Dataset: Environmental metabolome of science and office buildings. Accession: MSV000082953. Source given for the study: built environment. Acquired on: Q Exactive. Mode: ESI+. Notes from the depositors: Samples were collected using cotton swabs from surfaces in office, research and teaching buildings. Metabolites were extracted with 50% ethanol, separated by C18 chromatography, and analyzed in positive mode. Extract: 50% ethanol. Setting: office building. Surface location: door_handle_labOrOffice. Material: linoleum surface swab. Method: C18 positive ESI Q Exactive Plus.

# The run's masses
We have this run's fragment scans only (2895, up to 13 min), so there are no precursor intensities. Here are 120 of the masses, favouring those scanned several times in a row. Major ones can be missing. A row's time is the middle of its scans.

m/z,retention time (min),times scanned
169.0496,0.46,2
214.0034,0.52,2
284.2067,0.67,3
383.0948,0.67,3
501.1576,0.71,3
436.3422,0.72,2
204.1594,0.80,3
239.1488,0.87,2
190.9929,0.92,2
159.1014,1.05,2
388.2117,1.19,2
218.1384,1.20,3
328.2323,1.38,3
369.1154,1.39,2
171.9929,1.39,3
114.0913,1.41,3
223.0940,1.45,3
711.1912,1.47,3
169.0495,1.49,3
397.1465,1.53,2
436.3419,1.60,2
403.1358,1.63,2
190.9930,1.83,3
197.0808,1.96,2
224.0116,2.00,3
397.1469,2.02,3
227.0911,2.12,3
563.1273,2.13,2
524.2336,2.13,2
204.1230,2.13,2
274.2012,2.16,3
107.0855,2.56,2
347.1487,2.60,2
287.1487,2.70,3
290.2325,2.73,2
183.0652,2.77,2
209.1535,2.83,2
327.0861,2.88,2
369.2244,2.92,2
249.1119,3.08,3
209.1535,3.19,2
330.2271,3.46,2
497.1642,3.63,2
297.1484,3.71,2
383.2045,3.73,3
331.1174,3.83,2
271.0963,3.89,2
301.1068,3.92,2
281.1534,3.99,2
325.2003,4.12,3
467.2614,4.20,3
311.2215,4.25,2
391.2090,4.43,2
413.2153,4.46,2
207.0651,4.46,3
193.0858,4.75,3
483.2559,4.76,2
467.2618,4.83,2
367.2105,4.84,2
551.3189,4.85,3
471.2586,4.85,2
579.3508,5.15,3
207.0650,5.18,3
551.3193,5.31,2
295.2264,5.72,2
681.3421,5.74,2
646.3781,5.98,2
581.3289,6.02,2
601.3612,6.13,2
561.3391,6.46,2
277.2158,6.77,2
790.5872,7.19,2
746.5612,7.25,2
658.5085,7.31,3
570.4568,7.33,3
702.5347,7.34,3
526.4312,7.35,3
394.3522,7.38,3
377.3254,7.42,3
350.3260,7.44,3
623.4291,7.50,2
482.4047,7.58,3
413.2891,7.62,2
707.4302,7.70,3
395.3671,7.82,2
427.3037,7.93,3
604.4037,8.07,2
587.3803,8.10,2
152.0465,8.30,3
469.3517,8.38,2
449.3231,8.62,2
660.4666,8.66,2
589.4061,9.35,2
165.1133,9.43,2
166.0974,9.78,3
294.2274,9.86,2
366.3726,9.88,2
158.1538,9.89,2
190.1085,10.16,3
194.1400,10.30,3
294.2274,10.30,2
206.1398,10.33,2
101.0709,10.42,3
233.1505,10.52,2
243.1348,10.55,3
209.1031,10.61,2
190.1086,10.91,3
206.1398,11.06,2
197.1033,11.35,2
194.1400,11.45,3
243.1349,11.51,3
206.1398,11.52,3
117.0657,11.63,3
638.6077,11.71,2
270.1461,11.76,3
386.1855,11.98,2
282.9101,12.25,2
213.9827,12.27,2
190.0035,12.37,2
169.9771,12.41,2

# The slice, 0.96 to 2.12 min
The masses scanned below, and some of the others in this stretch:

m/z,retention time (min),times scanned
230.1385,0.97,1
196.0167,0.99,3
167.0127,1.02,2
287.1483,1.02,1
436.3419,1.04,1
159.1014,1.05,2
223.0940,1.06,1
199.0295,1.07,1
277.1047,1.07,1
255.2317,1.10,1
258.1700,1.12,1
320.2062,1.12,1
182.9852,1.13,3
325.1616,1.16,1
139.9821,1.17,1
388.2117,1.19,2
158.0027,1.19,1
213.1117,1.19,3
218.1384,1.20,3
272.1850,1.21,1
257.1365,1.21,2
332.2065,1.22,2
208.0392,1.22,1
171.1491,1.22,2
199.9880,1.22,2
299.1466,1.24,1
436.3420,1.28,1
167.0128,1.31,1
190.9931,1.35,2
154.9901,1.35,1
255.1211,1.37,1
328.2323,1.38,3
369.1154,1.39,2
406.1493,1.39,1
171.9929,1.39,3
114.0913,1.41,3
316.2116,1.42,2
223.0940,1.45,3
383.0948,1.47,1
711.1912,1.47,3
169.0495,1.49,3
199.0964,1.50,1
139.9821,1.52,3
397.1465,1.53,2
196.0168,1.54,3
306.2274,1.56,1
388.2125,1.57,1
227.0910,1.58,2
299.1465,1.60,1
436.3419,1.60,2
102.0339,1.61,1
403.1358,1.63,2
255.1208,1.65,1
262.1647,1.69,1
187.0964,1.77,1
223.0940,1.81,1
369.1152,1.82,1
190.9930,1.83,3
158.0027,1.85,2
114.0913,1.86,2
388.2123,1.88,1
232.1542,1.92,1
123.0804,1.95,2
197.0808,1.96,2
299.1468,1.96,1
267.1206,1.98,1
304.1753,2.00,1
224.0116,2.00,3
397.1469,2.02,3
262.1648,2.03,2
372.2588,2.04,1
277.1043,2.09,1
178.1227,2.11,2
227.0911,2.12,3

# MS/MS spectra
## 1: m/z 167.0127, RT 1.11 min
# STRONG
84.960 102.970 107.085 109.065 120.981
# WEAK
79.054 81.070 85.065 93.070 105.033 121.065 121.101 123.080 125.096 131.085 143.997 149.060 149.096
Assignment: Likely inorganic or metal-containing ion. This scan alone may not settle the call. Estimated probability 0.78.

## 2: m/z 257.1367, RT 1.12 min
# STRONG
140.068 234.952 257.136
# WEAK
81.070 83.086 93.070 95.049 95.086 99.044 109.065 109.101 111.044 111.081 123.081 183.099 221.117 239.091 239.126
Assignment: Precursor loses H2O to 239.126. By mass alone: 123.081 C8H11O+, 111.081 C7H11O+, 111.044 C6H7O2+, 109.101 C8H13+, 109.065 C7H9O+, 99.044 C5H7O2+, 95.086 C7H11+, 95.049 C6H7O+, 93.070 C7H9+, 83.086 C6H11+, 81.070 C6H9+. Formula: undetermined. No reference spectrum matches.

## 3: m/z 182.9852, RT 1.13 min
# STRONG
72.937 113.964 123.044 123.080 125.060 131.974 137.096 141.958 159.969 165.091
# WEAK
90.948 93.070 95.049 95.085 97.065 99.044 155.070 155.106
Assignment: Likely iron adduct ion: FeC5H7N2O2+. Estimated probability 0.93.

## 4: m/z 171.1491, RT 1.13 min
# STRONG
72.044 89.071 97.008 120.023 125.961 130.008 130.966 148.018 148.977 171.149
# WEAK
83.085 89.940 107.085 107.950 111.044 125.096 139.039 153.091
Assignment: Ion formula probably C9H19N2O+. This scan alone may not settle the call. Much of the strong signal is not assigned to this ion.

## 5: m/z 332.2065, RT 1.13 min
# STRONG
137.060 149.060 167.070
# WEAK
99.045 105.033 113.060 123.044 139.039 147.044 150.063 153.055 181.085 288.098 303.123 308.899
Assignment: Ion C16H30NO6+, likely [M+NH4]+ of C16H26O6; structure open. This scan alone may not settle the call. Estimated probability 0.72.
Peak formulas, by exact mass: 167.070: C9H11O3+; 149.060: C9H9O2+; 137.060: C8H9O2+; 113.060: C6H9O2+; 105.033: C7H5O+

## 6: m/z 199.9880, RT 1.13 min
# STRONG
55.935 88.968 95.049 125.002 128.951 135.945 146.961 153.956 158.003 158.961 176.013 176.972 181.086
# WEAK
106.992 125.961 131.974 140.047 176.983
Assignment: Likely iron adduct ion: FeC5H8N2O3+. Estimated probability 0.95.

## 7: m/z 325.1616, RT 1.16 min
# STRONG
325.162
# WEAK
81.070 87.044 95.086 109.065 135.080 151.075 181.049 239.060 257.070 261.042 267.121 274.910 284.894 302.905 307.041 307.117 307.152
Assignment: Ion C15H26NaO6+, likely [M+Na]+ of C15H26O6; structure open.

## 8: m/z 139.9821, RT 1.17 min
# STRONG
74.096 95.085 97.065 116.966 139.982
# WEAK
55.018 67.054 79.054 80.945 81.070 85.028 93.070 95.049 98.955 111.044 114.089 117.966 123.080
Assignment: Formula: undetermined. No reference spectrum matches.

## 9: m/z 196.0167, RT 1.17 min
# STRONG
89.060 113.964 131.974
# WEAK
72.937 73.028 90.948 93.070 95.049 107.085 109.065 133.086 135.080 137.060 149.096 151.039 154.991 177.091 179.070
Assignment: Likely iron adduct ion: FeC6H10N3O+. Estimated probability 0.73.

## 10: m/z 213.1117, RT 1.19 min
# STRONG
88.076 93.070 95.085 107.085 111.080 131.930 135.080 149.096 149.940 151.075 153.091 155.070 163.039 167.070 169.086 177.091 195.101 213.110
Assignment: Precursor loses H2O to 195.101, 2 H2O to 177.091, C2H4O2 to 153.091, CH2O2 + H2O to 149.096. By mass alone: 167.070 C9H11O3+, 155.070 C8H11O3+, 151.075 C9H11O2+, 149.096 C10H13O+, 135.080 C9H11O+, 111.080 C7H11O+, 107.085 C8H11+, 95.085 C7H11+, 93.070 C7H9+, 88.076 C4H10NO+. Formula: undetermined. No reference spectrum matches.

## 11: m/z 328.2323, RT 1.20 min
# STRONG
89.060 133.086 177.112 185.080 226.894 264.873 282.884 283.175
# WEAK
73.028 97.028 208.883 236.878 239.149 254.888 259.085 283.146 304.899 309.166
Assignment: Ion formula probably C14H34NO7+. Estimated probability 0.71.
Possible structures for C14H30O7 [M+NH4]+ (probability): CCOCCOCCOCCOCCOCCOCCO (28%); CCC(O)COCCOCCOCCOCCOCCO (7%); none of these (65%)
Peak formulas, by exact mass: 283.175: C12H27O7+ (loss of C2H7N); 239.149: C10H23O6+ (loss of C4H11NO); 177.112: C8H17O4+; 133.086: C6H13O3+; 97.028: C5H5O2+; 89.060: C4H9O2+; 73.028: C3H5O2+

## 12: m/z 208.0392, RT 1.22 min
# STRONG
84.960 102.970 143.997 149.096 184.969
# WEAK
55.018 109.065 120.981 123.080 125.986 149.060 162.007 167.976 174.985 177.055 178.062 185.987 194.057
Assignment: By mass alone: 55.018 C3H3O+. Formula: undetermined. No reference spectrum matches.

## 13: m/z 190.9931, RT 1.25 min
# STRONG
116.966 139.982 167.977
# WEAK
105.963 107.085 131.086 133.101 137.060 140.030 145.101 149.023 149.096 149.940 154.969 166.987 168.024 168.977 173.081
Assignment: Likely inorganic or metal-containing ion. Estimated probability 0.80.

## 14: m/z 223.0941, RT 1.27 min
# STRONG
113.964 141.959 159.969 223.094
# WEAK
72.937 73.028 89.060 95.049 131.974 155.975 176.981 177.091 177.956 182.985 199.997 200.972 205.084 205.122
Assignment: Ion formula probably C10H16NaO4+. The call may need more than this one scan.

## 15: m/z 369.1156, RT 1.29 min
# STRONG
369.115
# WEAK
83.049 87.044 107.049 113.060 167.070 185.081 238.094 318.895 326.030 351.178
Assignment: Ion formula probably C15H22NaO9+. Estimated probability 0.66.
Peak formulas, by exact mass: 369.115: C15H22NaO9+ precursor; 185.081: C9H13O4+; 167.070: C9H11O3+; 113.060: C6H9O2+; 107.049: C7H7O+; 87.044: C4H7O2+; 83.049: C5H7O+

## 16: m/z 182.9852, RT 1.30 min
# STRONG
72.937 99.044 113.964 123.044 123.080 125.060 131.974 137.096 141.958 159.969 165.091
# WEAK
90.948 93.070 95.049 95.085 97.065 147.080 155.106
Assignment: Likely iron adduct ion: FeC5H7N2O2+. Estimated probability 0.93.

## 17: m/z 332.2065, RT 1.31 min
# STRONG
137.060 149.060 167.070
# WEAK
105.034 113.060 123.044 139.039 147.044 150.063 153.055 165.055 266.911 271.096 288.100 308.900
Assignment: Ion C16H30NO6+, likely [M+NH4]+ of C16H26O6; structure open. This scan alone may not settle the call. Estimated probability 0.72.
Peak formulas, by exact mass: 167.070: C9H11O3+; 149.060: C9H9O2+; 137.060: C8H9O2+; 105.034: C7H5O+

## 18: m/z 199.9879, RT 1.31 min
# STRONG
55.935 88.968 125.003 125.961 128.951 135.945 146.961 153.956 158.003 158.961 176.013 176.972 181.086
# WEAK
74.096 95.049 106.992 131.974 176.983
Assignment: Likely iron adduct ion: FeC5H8N2O3+. Estimated probability 0.95.

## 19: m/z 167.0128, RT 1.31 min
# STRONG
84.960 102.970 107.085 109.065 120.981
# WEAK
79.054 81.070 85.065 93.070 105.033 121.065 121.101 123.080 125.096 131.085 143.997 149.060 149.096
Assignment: Likely inorganic or metal-containing ion. This scan alone may not settle the call. Estimated probability 0.78.

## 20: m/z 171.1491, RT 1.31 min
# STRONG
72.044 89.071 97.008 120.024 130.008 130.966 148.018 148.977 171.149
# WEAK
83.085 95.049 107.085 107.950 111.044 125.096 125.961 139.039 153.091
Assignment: Ion formula C9H19N2O+; adduct and structure open. This scan alone may not settle the call. Much of the strong signal is not assigned to this ion.

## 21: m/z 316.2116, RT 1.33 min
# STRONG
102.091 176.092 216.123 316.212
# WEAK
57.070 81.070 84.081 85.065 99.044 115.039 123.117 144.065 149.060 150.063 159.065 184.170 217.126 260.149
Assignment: [M+H]+ of C16H29NO5; best candidate, uncertain: COC(=O)CCC(=O)OCCN1C(C)(C)CC(O)CC1(C)C. Estimated probability 0.65.
Possible structures for C16H29NO5 [M+H]+ (probability): COC(=O)CCC(=O)OCCN1C(C)(C)CC(O)CC1(C)C (65%); C=C(CC(=O)OC)OOCCN1C(C)(C)CC(O)CC1(C)C (6%); COC(=O)CCC(=O)OCCN1C(C)(C)CCC(O)C1(C)C (3%); none of these (26%)
Peak formulas, by exact mass: 316.212: C16H30NO5+ precursor; 216.123: C10H18NO4+; 176.092: C7H14NO4+; 159.065: C7H11O4+; 123.117: C9H15+; 115.039: C5H7O3+; 102.091: C5H12NO+; 85.065: C5H9O+; 84.081: C5H10N+

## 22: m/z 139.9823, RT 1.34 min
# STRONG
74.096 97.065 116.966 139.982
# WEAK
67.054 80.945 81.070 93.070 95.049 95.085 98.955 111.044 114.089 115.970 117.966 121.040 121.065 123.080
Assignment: Formula: undetermined. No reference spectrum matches.

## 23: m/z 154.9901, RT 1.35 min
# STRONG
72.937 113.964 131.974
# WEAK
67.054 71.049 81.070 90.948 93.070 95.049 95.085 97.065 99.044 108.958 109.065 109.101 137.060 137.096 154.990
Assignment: Likely inorganic or metal-containing ion. Estimated probability 0.80.

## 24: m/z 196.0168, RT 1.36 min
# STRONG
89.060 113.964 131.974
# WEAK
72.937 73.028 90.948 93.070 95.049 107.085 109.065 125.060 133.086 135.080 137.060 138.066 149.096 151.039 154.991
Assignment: Likely iron adduct ion: FeC6H10N3O+. Estimated probability 0.73.

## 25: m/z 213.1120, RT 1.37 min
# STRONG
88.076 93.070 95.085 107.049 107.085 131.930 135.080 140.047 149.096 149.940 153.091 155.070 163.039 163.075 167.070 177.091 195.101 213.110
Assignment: Precursor loses H2O to 195.101, 2 H2O to 177.091, C2H6O to 167.070, C2H4O2 to 153.091. By mass alone: 155.070 C8H11O3+, 149.096 C10H13O+, 135.080 C9H11O+, 107.085 C8H11+, 107.049 C7H7O+, 95.085 C7H11+, 93.070 C7H9+, 88.076 C4H10NO+. Formula: undetermined. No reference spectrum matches.

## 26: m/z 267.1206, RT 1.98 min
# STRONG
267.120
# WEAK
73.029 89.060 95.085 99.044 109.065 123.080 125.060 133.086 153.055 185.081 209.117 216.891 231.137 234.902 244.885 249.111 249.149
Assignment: Ion formula probably C12H20NaO5+. This scan alone may not settle the call. Estimated probability 0.55.
Peak formulas, by exact mass: 267.120: C12H20NaO5+ precursor; 209.117: C12H17O3+; 185.081: C9H13O4+ (loss of C3H7NaO); 153.055: C8H9O3+; 133.086: C6H13O3+; 125.060: C7H9O2+; 123.080: C8H11O+; 109.065: C7H9O+; 99.044: C5H7O2+; 95.085: C7H11+; 89.060: C4H9O2+; 73.029: C3H5O2+

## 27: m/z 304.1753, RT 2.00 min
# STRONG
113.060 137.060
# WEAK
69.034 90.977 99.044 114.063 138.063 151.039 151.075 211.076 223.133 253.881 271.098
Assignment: Likely C=C(C)C(=O)OCCOCCOCCOC(=O)C(=C)C (C14H22O6, [M+NH4]+). Estimated probability 0.76. Likely class: Carboxylic acids and derivatives.
Possible structures for C14H22O6 [M+NH4]+ (probability): C=C(C)C(=O)OCCOCCOCCOC(=O)C(=C)C (76%); none of these (24%)
Peak formulas, by exact mass: 137.060: C8H9O2+; 113.060: C6H9O2+

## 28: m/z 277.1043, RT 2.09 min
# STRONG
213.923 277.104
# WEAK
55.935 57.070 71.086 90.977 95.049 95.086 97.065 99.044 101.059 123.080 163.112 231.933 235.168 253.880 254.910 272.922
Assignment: Ion formula probably C13H18NaO5+. This scan alone may not settle the call.

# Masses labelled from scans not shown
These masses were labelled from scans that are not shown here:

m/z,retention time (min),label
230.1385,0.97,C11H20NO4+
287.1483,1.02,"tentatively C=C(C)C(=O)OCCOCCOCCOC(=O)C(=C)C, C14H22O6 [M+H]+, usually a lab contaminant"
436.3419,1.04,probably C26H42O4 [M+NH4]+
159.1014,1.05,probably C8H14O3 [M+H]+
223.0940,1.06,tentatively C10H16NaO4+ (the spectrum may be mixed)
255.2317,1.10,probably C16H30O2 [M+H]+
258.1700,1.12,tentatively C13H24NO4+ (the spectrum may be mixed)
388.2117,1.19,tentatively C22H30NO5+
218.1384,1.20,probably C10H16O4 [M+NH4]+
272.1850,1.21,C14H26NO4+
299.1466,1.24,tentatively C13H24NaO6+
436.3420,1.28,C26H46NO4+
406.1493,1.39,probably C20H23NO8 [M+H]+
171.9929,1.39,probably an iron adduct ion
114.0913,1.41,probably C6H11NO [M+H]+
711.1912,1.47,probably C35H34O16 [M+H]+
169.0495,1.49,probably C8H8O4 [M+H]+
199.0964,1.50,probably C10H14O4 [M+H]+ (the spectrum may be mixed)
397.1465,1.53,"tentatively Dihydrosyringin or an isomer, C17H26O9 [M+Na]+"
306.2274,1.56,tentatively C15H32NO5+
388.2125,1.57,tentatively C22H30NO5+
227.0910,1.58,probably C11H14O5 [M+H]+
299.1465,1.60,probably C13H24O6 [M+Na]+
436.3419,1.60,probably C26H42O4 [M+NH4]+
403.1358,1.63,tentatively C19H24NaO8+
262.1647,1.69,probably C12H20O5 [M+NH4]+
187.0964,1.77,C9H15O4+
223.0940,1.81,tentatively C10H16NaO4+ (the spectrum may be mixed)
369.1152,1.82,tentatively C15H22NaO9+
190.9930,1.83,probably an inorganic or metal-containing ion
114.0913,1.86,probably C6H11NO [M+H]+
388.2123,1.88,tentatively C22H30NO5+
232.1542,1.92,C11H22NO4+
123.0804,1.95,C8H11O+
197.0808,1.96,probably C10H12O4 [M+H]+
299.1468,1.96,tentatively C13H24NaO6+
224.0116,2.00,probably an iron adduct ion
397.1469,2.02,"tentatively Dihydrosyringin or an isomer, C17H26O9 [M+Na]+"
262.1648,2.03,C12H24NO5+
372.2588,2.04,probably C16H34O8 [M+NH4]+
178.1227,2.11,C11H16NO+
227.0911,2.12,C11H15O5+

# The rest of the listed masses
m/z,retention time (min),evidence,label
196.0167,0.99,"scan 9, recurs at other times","probably an iron adduct ion (perhaps background, or a peak's tail)"
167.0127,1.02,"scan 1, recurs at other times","probably an inorganic or metal-containing ion (perhaps background, or a peak's tail)"
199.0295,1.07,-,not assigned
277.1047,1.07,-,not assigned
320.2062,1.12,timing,probably [M+NH4]+ of the molecule that gives 325.1616 (C15H26O6)
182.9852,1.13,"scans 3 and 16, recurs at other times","probably an iron adduct ion (perhaps background, or a peak's tail)"
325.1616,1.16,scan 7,probably C15H26O6 [M+Na]+
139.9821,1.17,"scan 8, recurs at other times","not assigned (perhaps background, or a peak's tail)"
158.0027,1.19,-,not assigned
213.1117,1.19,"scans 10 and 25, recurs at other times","not assigned (perhaps background, or a peak's tail)"
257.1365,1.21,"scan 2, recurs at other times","not assigned (perhaps background, or a peak's tail)"
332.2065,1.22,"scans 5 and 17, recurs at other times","probably C16H26O6 [M+NH4]+ (perhaps background, or a peak's tail)"
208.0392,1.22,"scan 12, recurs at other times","not assigned (perhaps background, or a peak's tail)"
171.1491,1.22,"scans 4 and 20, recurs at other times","tentatively C9H19N2O+ (the spectrum may be mixed) (perhaps background, or a peak's tail)"
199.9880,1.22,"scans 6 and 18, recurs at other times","probably an iron adduct ion (perhaps background, or a peak's tail)"
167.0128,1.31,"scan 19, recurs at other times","probably an inorganic or metal-containing ion (perhaps background, or a peak's tail)"
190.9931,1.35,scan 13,probably an inorganic or metal-containing ion
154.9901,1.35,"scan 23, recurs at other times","probably an inorganic or metal-containing ion (perhaps background, or a peak's tail)"
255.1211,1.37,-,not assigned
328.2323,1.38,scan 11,tentatively C14H34NO7+
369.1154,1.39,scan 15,tentatively C15H22NaO9+
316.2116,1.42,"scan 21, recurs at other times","tentatively COC(=O)CCC(=O)OCCN1C(C)(C)CC(O)CC1(C)C, C16H29NO5 [M+H]+, usually a lab contaminant (perhaps background, or a peak's tail)"
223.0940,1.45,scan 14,tentatively C10H16NaO4+
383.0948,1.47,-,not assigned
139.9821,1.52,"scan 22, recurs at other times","not assigned (perhaps background, or a peak's tail)"
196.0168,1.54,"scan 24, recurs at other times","probably an iron adduct ion (perhaps background, or a peak's tail)"
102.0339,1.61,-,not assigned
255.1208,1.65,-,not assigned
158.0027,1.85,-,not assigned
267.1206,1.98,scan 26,tentatively C12H20NaO5+
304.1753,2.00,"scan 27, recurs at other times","likely C=C(C)C(=O)OCCOCCOCCOC(=O)C(=C)C, C14H22O6 [M+NH4]+, usually a lab contaminant (perhaps background, or a peak's tail)"
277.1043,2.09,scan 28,tentatively C13H18NaO5+

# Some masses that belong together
- At 1.16 min, 2 masses probably come from one molecule, C15H26O6: 325.1616 [M+Na]+ and 320.2062 [M+NH4]+.